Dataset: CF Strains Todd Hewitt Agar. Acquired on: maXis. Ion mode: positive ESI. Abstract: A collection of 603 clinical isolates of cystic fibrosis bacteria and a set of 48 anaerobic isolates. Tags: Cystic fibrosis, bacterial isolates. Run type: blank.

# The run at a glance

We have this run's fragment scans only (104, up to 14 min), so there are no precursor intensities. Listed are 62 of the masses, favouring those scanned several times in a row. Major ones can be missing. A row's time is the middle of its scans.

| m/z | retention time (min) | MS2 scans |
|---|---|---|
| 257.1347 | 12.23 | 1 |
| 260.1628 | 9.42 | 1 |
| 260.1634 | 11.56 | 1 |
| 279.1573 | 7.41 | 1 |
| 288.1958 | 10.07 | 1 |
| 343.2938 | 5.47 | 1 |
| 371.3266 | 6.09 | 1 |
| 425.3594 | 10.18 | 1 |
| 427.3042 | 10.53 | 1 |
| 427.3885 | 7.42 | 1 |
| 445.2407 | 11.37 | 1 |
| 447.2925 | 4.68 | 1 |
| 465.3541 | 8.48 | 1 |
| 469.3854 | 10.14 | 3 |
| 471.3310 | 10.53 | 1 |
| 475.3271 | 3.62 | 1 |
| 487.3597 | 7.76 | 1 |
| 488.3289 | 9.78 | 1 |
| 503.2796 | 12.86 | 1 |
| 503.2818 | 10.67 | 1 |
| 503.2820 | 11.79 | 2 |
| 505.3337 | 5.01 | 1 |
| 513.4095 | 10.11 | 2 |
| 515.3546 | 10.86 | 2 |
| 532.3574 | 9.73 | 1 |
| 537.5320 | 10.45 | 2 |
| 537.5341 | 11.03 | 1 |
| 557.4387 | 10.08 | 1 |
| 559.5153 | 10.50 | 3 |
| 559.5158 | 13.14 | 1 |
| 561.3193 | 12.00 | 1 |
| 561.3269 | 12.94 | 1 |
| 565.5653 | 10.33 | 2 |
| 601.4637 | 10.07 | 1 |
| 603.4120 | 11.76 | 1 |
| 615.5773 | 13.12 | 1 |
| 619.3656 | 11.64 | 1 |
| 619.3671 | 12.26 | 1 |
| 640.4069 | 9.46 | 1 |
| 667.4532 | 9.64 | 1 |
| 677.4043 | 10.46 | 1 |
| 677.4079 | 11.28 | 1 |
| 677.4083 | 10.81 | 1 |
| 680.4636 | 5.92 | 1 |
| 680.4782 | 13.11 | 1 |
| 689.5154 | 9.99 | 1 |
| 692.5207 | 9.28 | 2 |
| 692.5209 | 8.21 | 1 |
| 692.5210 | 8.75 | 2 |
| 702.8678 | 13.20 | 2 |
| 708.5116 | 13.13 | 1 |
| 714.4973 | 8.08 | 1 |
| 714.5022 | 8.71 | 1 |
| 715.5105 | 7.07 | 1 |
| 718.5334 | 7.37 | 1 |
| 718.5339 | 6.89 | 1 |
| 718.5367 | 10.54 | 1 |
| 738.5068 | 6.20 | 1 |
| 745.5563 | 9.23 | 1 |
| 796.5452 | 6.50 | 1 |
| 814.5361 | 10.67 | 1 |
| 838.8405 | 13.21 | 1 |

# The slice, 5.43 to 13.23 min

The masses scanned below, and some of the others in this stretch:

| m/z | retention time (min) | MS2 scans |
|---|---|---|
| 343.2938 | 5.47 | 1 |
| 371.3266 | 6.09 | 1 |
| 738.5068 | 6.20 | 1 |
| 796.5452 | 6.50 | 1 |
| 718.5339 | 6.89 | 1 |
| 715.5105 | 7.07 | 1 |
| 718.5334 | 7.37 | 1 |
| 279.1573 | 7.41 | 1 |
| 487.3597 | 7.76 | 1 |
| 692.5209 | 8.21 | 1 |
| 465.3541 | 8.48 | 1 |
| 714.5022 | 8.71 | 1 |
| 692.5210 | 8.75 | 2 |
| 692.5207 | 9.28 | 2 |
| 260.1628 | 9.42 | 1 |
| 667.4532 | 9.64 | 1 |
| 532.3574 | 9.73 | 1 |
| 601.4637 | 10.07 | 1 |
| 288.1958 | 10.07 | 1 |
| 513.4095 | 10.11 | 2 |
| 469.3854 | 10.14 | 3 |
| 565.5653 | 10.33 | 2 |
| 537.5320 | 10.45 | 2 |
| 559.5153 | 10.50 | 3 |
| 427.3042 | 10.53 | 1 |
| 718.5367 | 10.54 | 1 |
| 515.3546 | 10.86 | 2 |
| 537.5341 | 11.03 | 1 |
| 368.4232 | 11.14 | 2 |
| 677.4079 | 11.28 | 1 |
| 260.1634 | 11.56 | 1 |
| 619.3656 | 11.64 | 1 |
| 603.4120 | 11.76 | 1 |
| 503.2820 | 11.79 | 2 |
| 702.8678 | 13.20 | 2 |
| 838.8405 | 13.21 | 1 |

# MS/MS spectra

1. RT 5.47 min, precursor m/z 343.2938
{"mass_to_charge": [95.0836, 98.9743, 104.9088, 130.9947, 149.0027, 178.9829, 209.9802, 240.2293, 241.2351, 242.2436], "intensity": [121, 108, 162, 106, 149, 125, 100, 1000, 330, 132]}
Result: Composition C19H39N2O3+; not identified further. Much of the strong signal is not assigned to this ion.

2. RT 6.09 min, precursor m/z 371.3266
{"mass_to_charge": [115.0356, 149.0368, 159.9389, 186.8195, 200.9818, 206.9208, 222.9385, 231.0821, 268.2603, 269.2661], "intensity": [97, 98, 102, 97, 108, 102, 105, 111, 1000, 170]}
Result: Ion formula probably C21H43N2O3+. Much of the strong signal is not assigned to this ion.

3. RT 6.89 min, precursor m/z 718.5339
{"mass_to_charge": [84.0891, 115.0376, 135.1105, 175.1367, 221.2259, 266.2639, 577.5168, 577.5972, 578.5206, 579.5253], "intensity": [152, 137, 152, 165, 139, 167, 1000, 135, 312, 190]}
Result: Lipid: PE 34:1 (C39H76NO8P, [M+H]+).
Peaks:
- m/z 115.0376 C5H7O3+
- m/z 221.2259 C16H29+
- m/z 577.5168 C37H69O4+ loss of C2H8NO4P

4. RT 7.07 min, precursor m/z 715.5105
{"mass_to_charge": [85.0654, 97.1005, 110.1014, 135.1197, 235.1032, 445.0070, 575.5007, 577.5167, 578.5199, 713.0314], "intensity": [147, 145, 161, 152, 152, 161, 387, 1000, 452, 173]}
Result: Small ions: 97.1005 C7H13+, 85.0654 C5H9O+. No formula scored well. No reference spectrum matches.

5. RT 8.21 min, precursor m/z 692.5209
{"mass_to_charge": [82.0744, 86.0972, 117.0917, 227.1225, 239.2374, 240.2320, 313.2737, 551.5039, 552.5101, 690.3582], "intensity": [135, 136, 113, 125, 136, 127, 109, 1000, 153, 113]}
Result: [M+H]+ of PE 32:0, C37H74NO8P (rule-based lipid annotation).
Peaks:
- m/z 117.0917 C6H13O2+
- m/z 239.2374 C16H31O+
- m/z 240.2320 C15H30NO+
- m/z 313.2737 C19H37O3+
- m/z 551.5039 C35H67O4+ loss of C2H8NO4P

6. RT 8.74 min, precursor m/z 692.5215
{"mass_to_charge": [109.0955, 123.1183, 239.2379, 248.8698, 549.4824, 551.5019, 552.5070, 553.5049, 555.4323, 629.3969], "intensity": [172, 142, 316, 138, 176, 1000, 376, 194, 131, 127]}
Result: PE 32:0, C37H74NO8P, [M+H]+; phosphatidylethanolamine by its class-specific fragments.
Peaks:
- m/z 239.2379 C16H31O+
- m/z 551.5019 C35H67O4+ loss of C2H8NO4P
- m/z 555.4323 C29H64O7P+ loss of C8H11NO

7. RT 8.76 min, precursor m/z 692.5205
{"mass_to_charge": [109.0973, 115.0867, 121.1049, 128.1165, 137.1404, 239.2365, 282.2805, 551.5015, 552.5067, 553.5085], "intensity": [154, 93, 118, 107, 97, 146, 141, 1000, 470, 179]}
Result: phosphatidylethanolamine; PE 32:0; C37H74NO8P; [M+H]+.
Peaks:
- m/z 239.2365 C16H31O+
- m/z 282.2805 C18H36NO+
- m/z 551.5015 C35H67O4+ loss of C2H8NO4P

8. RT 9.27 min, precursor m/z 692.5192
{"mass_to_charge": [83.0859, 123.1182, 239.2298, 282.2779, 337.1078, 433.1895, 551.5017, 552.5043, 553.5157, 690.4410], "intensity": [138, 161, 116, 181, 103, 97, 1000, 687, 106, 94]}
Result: Level 3: PE 32:0 | C37H74NO8P | [M+H]+.
Peaks:
- m/z 83.0859 C6H11+
- m/z 282.2779 C18H36NO+
- m/z 551.5017 C35H67O4+ loss of C2H8NO4P
- m/z 553.5157 C35H69O4+ loss of C2H6NO4P

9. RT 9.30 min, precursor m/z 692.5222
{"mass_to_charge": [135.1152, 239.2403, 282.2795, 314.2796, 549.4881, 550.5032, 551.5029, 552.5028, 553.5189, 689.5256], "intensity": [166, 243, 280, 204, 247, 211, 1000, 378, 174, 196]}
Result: Fragments are those of a phosphatidylethanolamine. Mass fits PE 32:0, C37H74NO8P, as [M+H]+. Only the total of carbons and double bonds is known.
Peaks:
- m/z 135.1152 C10H15+
- m/z 282.2795 C18H36NO+
- m/z 549.4881 C35H65O4+
- m/z 551.5029 C35H67O4+ loss of C2H8NO4P
- m/z 553.5189 C35H69O4+ loss of C2H6NO4P

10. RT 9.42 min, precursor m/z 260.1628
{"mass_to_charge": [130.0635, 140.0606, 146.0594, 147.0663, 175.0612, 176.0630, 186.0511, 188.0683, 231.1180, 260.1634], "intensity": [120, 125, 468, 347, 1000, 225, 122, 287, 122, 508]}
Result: [M+H]+ of C16H21NO2. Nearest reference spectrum 2-heptyl-3-hydroxy-4(1H)-Quinolone, CCCCCCCc1[nH]c2ccccc2c(=O)c1O; the fit is partial, so an isomer is as likely. (Organoheterocyclic compounds > Quinolines and derivatives).
Peaks:
- m/z 130.0635 C9H8N+ loss of C7H14O2
- m/z 146.0594 C9H8NO+ loss of C7H14O
- m/z 260.1634 precursor

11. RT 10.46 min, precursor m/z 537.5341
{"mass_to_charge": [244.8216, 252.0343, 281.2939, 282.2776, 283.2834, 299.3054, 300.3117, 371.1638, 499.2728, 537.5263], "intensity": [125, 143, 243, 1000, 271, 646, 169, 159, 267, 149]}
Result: Ion formula probably C34H69N2O2+.

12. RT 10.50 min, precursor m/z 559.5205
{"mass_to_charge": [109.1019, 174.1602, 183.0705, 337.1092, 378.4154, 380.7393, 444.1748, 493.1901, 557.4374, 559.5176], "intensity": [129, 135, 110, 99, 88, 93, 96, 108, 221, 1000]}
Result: Ion formula probably C34H68N2NaO2+. Another ion of the same compound would help confirm this.

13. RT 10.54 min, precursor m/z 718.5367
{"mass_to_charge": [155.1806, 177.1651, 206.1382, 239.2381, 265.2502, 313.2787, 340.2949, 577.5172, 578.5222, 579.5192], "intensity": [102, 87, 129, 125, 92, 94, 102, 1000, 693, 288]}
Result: Lipid: PE 34:1 (C39H76NO8P, [M+H]+).
Peaks:
- m/z 206.1382 C9H20NO4+
- m/z 239.2381 C16H31O+
- m/z 265.2502 C18H33O+
- m/z 577.5172 C37H69O4+ loss of C2H8NO4P
- m/z 578.5222 C33H73NO4P+ loss of C6H4O4

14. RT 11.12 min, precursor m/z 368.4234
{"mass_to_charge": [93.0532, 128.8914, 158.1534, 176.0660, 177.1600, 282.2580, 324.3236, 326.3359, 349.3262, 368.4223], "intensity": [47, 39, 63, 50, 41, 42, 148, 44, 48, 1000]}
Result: Ion formula probably C25H54N+. A better scan would help confirm this.

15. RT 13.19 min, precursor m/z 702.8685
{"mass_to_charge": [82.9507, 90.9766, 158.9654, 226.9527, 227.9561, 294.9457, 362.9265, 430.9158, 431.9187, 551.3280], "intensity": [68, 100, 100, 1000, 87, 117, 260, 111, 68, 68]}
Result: Reads as salt cluster ion. A better scan would help confirm this.

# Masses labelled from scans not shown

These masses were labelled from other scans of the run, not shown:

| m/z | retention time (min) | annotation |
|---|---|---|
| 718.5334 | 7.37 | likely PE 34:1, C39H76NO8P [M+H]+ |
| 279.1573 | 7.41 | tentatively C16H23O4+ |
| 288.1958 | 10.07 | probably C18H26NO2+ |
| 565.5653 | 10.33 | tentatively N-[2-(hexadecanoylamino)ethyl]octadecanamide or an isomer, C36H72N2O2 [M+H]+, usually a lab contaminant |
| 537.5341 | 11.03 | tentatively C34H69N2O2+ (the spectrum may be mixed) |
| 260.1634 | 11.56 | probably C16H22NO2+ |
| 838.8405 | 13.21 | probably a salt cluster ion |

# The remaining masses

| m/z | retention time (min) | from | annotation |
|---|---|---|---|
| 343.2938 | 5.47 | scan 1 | probably C19H39N2O3+ (the spectrum may be mixed) |
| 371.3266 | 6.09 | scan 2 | tentatively C21H43N2O3+ (the spectrum may be mixed) |
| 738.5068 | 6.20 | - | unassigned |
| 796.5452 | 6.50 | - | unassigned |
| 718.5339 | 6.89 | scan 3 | PE 34:1, C39H76NO8P [M+H]+ |
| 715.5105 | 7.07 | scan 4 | unassigned |
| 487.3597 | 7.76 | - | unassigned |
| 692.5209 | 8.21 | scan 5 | PE 32:0, C37H74NO8P [M+H]+ |
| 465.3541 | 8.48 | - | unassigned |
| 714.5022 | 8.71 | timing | probably [M+Na]+ of the molecule that gives 692.5210 (PE 32:0) |
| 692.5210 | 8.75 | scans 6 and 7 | PE 32:0, C37H74NO8P [M+H]+ |
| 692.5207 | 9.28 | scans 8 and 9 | PE 32:0, C37H74NO8P [M+H]+ |
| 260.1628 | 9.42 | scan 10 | tentatively 2-heptyl-3-hydroxy-4(1H)-Quinolone or an isomer, C16H21NO2 [M+H]+ |
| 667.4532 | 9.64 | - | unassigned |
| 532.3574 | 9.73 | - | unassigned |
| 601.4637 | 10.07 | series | likely an ethoxylated polymer, in a series with steps of C2H4O |
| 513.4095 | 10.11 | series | likely an ethoxylated polymer, in a series with steps of C2H4O |
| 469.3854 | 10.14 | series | likely an ethoxylated polymer, in a series with steps of C2H4O |
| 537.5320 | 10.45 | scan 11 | tentatively C34H69N2O2+ |
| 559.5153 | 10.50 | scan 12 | tentatively C34H68N2NaO2+ |
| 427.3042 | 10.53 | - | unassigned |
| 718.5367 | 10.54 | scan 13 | PE 34:1, C39H76NO8P [M+H]+ |
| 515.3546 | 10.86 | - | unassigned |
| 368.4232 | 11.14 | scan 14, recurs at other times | tentatively C25H54N+ (perhaps background, or a peak's tail) |
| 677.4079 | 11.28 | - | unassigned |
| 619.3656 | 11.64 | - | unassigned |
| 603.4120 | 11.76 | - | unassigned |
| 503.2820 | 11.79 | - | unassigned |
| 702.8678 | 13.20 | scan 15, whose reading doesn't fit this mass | unassigned |

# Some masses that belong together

- At 8.75 min, 2 masses probably come from one molecule, PE 32:0 (C37H74NO8P): 692.5210 [M+H]+ and 714.5022 [M+Na]+.